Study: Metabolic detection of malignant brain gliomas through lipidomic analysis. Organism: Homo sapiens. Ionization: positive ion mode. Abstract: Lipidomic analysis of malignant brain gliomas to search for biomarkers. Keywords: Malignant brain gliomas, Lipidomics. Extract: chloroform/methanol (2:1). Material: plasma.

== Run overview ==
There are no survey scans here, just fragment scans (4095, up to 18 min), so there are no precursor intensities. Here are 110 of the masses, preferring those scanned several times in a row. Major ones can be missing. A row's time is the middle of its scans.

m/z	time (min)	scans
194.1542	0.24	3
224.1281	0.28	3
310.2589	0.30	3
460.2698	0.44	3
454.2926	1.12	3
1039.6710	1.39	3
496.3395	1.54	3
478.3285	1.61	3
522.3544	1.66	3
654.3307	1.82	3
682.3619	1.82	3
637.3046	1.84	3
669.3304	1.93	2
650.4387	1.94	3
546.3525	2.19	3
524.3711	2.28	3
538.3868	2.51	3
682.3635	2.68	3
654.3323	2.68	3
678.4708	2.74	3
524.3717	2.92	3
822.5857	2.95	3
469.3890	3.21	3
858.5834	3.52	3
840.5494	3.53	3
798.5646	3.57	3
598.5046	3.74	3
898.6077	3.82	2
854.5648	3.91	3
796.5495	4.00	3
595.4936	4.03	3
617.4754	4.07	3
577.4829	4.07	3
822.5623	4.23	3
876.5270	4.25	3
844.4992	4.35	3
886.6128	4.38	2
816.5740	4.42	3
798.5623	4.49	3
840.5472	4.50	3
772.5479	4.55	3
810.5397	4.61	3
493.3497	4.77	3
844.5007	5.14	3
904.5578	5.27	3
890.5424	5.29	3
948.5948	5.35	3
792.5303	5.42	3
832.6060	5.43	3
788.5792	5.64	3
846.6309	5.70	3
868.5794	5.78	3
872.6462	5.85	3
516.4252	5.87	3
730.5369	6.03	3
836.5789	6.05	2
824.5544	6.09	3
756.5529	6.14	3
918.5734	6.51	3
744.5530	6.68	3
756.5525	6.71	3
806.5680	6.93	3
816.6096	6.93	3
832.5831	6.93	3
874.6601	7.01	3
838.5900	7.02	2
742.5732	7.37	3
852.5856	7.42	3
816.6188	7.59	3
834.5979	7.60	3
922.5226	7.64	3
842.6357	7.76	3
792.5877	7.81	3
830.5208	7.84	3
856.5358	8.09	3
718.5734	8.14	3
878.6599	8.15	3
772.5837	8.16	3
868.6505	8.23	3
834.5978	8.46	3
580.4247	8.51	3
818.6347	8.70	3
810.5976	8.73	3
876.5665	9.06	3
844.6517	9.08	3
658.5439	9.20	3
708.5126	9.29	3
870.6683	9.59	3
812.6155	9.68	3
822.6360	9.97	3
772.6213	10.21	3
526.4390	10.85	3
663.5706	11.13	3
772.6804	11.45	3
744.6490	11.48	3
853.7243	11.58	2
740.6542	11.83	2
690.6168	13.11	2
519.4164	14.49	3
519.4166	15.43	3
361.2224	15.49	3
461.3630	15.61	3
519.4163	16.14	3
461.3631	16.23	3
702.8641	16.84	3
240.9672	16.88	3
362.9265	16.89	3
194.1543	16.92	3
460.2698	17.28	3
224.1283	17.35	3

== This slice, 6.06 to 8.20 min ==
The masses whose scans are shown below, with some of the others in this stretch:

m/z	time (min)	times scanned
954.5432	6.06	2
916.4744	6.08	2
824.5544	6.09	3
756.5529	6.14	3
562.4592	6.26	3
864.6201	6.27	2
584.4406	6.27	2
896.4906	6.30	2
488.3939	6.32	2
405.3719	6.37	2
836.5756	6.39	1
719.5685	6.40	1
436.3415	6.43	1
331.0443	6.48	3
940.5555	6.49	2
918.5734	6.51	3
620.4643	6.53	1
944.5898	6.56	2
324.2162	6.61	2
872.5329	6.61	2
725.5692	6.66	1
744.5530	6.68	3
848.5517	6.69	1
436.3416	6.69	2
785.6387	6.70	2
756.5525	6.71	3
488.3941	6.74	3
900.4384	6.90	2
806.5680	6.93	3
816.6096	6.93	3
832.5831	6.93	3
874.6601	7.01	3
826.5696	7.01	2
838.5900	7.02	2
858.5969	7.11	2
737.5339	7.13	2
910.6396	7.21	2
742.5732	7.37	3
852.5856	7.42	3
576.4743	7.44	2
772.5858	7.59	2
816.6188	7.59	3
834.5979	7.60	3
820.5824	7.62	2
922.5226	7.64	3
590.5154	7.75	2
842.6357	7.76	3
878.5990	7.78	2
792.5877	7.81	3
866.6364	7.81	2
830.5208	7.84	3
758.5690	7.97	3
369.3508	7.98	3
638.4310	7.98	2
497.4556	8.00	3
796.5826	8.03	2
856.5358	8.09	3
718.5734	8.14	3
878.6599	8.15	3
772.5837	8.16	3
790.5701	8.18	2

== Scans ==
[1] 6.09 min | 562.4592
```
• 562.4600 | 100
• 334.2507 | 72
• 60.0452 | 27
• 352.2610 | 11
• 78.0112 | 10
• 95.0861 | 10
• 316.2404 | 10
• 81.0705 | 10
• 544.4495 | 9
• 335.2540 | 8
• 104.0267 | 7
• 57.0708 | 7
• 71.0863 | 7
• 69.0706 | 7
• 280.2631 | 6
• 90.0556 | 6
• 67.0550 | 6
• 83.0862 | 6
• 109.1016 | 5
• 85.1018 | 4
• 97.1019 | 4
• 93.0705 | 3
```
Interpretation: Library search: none. Candidate ion formulas, none certain: C31H65NO5P+, score 0.44; C33H60N3O4+, score 0.08. Precursor loses H2O to 544.4495. By mass alone: 109.1016 C8H13+, 95.0861 C7H11+, 90.0556 C3H8NO2+, 85.1018 C6H13+, 83.0862 C6H11+, 81.0705 C6H9+, 71.0863 C5H11+, 69.0706 C5H9+, 67.0550 C5H7+, 60.0452 C2H6NO+, 57.0708 C4H9+.

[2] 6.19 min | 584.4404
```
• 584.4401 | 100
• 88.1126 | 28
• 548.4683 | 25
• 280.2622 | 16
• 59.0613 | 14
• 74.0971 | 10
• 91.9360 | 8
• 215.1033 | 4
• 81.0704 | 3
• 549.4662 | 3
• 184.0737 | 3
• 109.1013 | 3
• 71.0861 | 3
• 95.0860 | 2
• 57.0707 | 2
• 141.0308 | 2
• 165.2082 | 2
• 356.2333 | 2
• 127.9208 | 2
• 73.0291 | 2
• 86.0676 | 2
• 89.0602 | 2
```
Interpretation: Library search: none. No formula scored well. Precursor loses HCl to 548.4683. By mass alone: 109.1013 C8H13+, 95.0860 C7H11+, 89.0602 C4H9O2+, 88.1126 C5H14N+, 81.0704 C6H9+, 74.0971 C4H12N+, 73.0291 C3H5O2+, 71.0861 C5H11+, 59.0613 C2H7N2+, 57.0707 C4H9+.

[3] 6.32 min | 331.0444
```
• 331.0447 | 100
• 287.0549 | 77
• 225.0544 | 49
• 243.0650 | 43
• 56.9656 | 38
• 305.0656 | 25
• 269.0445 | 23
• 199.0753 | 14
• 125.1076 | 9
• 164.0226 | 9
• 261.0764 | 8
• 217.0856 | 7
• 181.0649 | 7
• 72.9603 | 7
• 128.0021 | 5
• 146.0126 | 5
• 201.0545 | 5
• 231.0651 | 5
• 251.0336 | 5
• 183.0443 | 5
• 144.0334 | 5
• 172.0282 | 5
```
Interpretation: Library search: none. No formula scored well. Precursor loses CO2 to 287.0549. By mass alone: 125.1076 C7H13N2+.

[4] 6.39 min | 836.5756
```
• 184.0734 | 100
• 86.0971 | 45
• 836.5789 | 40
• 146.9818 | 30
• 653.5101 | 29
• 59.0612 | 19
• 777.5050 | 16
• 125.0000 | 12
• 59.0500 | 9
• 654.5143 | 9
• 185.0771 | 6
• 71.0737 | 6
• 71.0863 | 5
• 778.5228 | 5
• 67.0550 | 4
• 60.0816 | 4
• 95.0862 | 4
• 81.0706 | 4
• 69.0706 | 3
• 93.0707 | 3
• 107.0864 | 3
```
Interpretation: Ion formula probably C45H84NNaO9P+.
Peaks: 59.0500 C3H7O+; 67.0550 C5H7+; 71.0863 C5H11+; 86.0971 C5H12N+; 146.9818 C2H5NaO4P+; 777.5050 C42H75NaO9P+ (C3H9N lost); 836.5789 precursor

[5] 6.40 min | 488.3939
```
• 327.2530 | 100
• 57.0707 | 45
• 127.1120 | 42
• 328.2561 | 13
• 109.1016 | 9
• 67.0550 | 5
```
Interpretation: Ion formula probably C27H54NO6+.
Peaks: 57.0707 C4H9+; 67.0550 C5H7+; 109.1016 C8H13+; 127.1120 C8H15O+; 327.2530 C19H35O4+

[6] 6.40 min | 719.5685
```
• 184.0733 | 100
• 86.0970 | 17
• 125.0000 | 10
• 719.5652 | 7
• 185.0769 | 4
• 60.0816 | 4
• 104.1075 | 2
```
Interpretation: Ion C39H80N2O7P+, likely [M+H]+ of C39H79N2O7P; structure open.
Peaks: 86.0970 C5H12N+; 125.0000 C2H6O4P+; 719.5652 precursor

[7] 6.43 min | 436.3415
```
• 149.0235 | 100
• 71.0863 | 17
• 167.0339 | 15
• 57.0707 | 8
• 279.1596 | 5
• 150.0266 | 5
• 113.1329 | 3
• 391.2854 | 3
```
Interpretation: Ion C26H46NO4+, likely [M+NH4]+ of C26H42O4; structure open. Likely class: Benzene and substituted derivatives.
Possible structures for C26H42O4 [M+NH4]+ (probability): Dinonyl phthalate, CCCCCCCCCOC(=O)c1ccccc1C(=O)OCCCCCCCCC (11%); Octyl decyl phthalate, CCCCCCCCCCOC(=O)c1ccccc1C(=O)OCCCCCCCC (5%); 1-O-heptyl 2-O-undecyl benzene-1,2-dicarboxylate, CCCCCCCCCCCOC(=O)c1ccccc1C(=O)OCCCCCCC (4%); bis(2-ethylheptyl) benzene-1,2-dicarboxylate, CCCCCC(CC)COC(=O)c1ccccc1C(=O)OCC(CC)CCCCC (3%); not listed (77%)
Peaks: 57.0707 C4H9+; 71.0863 C5H11+; 149.0235 C8H5O3+; 167.0339 C8H7O4+; 279.1596 C16H23O4+

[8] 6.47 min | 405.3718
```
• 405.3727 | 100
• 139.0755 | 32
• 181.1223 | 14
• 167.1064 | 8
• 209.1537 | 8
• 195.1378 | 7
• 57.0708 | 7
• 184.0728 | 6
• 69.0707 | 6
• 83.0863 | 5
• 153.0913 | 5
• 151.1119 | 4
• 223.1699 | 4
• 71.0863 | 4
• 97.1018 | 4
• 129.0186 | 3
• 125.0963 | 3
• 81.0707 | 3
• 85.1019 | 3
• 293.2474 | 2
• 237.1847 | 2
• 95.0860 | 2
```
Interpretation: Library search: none. Candidate ion formulas, none certain: C27H49O2+, score 0.81. Under C27H49O2+: fragment formulas: 293.2474 C19H33O2+, 237.1847 C15H25O2+, 223.1699 C14H23O2+, 209.1537 C13H21O2+, 195.1378 C12H19O2+, 181.1223 C11H17O2+, 167.1064 C10H15O2+, 153.0913 C9H13O2+, 151.1119 C10H15O+, 139.0755 C8H11O2+, 125.0963 C8H13O+, 97.1018 C7H13+, 95.0860 C7H11+, 85.1019 C6H13+, 83.0863 C6H11+, 81.0707 C6H9+, 71.0863 C5H11+, 69.0707 C5H9+, 57.0708 C4H9+.

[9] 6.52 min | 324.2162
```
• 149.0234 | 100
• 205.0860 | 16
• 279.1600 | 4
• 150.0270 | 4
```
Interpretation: [M+NH4]+ of C18H26O4; a weak lead is 2-O-(3-methylbutyl) 1-O-pentyl benzene-1,2-dicarboxylate, CCCCCOC(=O)c1ccccc1C(=O)OCCC(C)C or something close to it. Likely class: Benzene and substituted derivatives.
Peaks: 149.0234 C8H5O3+; 279.1600 C16H23O4+ (C2H7N lost)

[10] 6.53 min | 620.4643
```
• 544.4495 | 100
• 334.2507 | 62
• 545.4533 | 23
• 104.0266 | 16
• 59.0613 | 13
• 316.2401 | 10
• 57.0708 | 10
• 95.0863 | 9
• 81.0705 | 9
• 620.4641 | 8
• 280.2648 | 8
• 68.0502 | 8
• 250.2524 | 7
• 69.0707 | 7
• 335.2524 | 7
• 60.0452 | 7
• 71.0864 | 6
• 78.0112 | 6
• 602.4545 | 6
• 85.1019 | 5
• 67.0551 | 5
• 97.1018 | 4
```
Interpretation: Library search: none. Candidate ion formulas, none certain: C35H62N3O6+, score 0.35. By mass alone: 95.0863 C7H11+, 85.1019 C6H13+, 81.0705 C6H9+, 71.0864 C5H11+, 69.0707 C5H9+, 68.0502 C4H6N+, 60.0452 C2H6NO+, 59.0613 C2H7N2+, 57.0708 C4H9+.

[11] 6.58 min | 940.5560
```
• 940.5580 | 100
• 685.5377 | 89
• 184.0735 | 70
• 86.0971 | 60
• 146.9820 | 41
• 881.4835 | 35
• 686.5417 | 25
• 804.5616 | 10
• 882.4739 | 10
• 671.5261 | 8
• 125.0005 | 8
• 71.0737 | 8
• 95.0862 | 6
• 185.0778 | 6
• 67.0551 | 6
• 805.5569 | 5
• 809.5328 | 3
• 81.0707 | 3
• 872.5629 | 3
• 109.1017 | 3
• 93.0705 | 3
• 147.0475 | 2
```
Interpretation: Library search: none. No formula scored well. Precursor loses C3H9N to 881.4835. By mass alone: 95.0862 C7H11+, 86.0971 C5H12N+, 67.0551 C5H7+.

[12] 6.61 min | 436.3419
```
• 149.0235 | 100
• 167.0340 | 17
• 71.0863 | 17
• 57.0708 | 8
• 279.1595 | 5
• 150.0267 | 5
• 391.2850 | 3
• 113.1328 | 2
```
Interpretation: Ion C26H46NO4+, likely [M+NH4]+ of C26H42O4; structure open. Likely class: Benzene and substituted derivatives.
Possible structures for C26H42O4 [M+NH4]+ (probability): Dinonyl phthalate, CCCCCCCCCOC(=O)c1ccccc1C(=O)OCCCCCCCCC (11%); Octyl decyl phthalate, CCCCCCCCCCOC(=O)c1ccccc1C(=O)OCCCCCCCC (5%); 1-O-heptyl 2-O-undecyl benzene-1,2-dicarboxylate, CCCCCCCCCCCOC(=O)c1ccccc1C(=O)OCCCCCCC (4%); bis(2-ethylheptyl) benzene-1,2-dicarboxylate, CCCCCC(CC)COC(=O)c1ccccc1C(=O)OCC(CC)CCCCC (3%); not listed (77%)
Peaks: 57.0708 C4H9+; 71.0863 C5H11+; 149.0235 C8H5O3+; 167.0340 C8H7O4+; 279.1595 C16H23O4+

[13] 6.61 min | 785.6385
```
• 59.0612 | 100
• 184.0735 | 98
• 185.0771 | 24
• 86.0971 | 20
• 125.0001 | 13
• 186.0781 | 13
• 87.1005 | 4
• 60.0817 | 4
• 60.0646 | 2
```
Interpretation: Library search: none. No formula scored well. By mass alone: 86.0971 C5H12N+, 59.0612 C2H7N2+.

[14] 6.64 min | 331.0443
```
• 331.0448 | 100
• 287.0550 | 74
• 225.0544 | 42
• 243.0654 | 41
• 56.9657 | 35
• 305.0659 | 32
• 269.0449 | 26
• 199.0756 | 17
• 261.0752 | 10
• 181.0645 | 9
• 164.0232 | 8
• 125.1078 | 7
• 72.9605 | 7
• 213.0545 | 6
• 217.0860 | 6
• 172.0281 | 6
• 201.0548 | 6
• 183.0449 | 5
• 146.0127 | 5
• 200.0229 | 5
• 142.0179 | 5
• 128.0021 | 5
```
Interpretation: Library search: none. No formula scored well. Precursor loses CO2 to 287.0550. By mass alone: 125.1078 C7H13N2+.

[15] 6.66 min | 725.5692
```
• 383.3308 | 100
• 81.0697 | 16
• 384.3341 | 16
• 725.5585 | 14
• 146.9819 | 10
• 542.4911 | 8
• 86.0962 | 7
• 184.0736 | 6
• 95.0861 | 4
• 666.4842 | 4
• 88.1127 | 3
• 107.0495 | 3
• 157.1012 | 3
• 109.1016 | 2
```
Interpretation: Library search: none. No formula scored well. By mass alone: 86.0962 C5H12N+, 81.0697 C6H9+.

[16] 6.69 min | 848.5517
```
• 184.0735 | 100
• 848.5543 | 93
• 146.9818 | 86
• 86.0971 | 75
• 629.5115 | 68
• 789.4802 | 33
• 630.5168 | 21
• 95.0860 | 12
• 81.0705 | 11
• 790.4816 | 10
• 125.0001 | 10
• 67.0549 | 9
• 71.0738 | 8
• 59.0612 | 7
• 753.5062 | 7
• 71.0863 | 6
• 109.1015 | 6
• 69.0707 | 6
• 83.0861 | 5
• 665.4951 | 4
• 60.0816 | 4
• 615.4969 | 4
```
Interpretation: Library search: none. No formula scored well. Precursor loses C3H9N to 789.4802. By mass alone: 109.1015 C8H13+, 95.0860 C7H11+, 86.0971 C5H12N+, 83.0861 C6H11+, 81.0705 C6H9+, 71.0863 C5H11+, 69.0707 C5H9+, 67.0549 C5H7+, 59.0612 C2H7N2+.

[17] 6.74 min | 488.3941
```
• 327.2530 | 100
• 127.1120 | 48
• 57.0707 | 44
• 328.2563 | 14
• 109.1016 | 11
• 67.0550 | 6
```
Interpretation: Ion formula probably C27H54NO6+.
Peaks: 57.0707 C4H9+; 67.0550 C5H7+; 109.1016 C8H13+; 127.1120 C8H15O+; 327.2530 C19H35O4+

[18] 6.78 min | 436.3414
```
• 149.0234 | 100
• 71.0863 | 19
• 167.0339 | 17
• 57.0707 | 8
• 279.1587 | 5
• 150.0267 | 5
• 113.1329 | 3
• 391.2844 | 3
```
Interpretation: Ion C26H46NO4+, likely [M+NH4]+ of C26H42O4; structure open. Likely class: Benzene and substituted derivatives.
Possible structures for C26H42O4 [M+NH4]+ (probability): Dinonyl phthalate, CCCCCCCCCOC(=O)c1ccccc1C(=O)OCCCCCCCCC (11%); Octyl decyl phthalate, CCCCCCCCCCOC(=O)c1ccccc1C(=O)OCCCCCCCC (5%); 1-O-heptyl 2-O-undecyl benzene-1,2-dicarboxylate, CCCCCCCCCCCOC(=O)c1ccccc1C(=O)OCCCCCCC (4%); bis(2-ethylheptyl) benzene-1,2-dicarboxylate, CCCCCC(CC)COC(=O)c1ccccc1C(=O)OCC(CC)CCCCC (3%); not listed (77%)
Peaks: 57.0707 C4H9+; 71.0863 C5H11+; 149.0234 C8H5O3+; 167.0339 C8H7O4+; 279.1587 C16H23O4+

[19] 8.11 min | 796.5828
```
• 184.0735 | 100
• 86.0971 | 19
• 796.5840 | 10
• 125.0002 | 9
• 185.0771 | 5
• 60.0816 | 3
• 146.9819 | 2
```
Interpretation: Ion formula probably C45H83NO8P+.
Peaks: 86.0971 C5H12N+; 125.0002 C2H6O4P+; 796.5840 precursor

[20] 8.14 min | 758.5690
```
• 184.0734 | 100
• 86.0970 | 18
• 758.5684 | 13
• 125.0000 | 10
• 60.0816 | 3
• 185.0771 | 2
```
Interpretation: Lipid: PC 34:2 (C42H80NO8P, [M+H]+).
Peaks: 86.0970 C5H12N+; 125.0000 C2H6O4P+; 758.5684 precursor

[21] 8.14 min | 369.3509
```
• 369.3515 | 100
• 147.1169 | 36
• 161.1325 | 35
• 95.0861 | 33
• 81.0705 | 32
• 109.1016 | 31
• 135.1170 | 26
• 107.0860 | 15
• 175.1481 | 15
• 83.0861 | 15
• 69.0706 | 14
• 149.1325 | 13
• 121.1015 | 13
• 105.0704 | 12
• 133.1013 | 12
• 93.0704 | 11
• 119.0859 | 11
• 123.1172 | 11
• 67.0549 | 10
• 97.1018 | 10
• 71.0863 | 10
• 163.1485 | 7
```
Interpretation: Ion formula C27H45+; adduct and structure open. Likely class: Steroids and steroid derivatives.
Peaks: 67.0549 C5H7+; 69.0706 C5H9+; 71.0863 C5H11+; 81.0705 C6H9+; 83.0861 C6H11+; 93.0704 C7H9+; 95.0861 C7H11+; 97.1018 C7H13+; 105.0704 C8H9+; 107.0860 C8H11+; 109.1016 C8H13+; 119.0859 C9H11+; 121.1015 C9H13+; 123.1172 C9H15+; 133.1013 C10H13+; 135.1170 C10H15+; 147.1169 C11H15+; 149.1325 C11H17+; 161.1325 C12H17+; 163.1485 C12H19+; 175.1481 C13H19+; 369.3515 precursor

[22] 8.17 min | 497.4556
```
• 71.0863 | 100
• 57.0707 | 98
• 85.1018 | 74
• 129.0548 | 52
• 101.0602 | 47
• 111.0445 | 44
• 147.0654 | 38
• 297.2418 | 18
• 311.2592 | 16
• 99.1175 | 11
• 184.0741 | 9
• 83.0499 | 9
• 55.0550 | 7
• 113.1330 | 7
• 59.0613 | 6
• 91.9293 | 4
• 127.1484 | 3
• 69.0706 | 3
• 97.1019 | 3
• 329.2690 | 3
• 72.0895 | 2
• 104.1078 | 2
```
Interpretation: Ion formula C31H61O4+; adduct and structure open. Likely class: Fatty Acyls.
Peaks: 55.0550 C4H7+; 57.0707 C4H9+; 71.0863 C5H11+; 83.0499 C5H7O+; 85.1018 C6H13+; 99.1175 C7H15+; 101.0602 C5H9O2+; 111.0445 C6H7O2+; 113.1330 C8H17+; 129.0548 C6H9O3+; 147.0654 C6H11O4+; 311.2592 C19H35O3+

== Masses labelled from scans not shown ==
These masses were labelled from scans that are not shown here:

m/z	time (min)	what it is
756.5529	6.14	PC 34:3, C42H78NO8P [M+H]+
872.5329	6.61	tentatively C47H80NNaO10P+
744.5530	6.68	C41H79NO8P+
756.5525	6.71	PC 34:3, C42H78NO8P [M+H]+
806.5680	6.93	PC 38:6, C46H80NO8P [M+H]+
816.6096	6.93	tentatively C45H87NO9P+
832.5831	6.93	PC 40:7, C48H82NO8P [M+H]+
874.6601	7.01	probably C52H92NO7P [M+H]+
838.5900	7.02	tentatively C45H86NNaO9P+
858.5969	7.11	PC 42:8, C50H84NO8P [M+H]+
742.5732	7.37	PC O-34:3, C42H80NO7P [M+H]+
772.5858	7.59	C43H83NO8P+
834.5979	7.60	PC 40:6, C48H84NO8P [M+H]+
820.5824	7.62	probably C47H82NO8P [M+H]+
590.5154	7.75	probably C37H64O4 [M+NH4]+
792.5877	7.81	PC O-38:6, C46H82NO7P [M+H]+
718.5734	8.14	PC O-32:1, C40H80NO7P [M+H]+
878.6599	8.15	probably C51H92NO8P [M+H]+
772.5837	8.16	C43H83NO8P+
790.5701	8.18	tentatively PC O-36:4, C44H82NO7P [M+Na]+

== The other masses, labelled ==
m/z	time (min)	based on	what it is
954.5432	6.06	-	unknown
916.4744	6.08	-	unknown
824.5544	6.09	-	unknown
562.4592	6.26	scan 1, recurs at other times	unknown (perhaps background, or a peak's tail)
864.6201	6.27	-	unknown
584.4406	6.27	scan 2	unknown
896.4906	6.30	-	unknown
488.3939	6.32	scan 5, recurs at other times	tentatively C27H54NO6+ (perhaps background, or a peak's tail)
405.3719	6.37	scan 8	unknown
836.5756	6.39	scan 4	tentatively C45H84NNaO9P+
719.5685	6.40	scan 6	probably C39H79N2O7P [M+H]+
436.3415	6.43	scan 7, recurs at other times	probably C26H42O4 [M+NH4]+ (perhaps background, or a peak's tail)
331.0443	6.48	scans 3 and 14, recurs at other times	unknown (perhaps background, or a peak's tail)
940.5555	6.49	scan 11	unknown
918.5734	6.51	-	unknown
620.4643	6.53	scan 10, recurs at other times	unknown (perhaps background, or a peak's tail)
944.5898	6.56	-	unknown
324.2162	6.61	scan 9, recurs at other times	tentatively 2-O-(3-methylbutyl) 1-O-pentyl benzene-1,2-dicarboxylate or an isomer, C18H26O4 [M+NH4]+, usually a lab contaminant (perhaps background, or a peak's tail)
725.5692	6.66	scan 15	unknown
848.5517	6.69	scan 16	unknown
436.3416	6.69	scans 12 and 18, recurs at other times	probably C26H42O4 [M+NH4]+ (perhaps background, or a peak's tail)
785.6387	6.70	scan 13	unknown
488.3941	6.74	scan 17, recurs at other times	tentatively C27H54NO6+ (perhaps background, or a peak's tail)
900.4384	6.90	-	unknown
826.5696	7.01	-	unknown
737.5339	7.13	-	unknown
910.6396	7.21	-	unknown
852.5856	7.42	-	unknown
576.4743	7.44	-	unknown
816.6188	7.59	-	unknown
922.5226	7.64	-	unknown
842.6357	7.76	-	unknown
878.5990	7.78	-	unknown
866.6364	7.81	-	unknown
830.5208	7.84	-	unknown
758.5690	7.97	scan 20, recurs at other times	PC 34:2, C42H80NO8P [M+H]+ (perhaps background, or a peak's tail)
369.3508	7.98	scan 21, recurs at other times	C27H45+ (perhaps background, or a peak's tail)
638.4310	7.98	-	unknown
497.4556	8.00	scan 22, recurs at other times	C31H61O4+ (perhaps background, or a peak's tail)
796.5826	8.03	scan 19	tentatively C45H83NO8P+
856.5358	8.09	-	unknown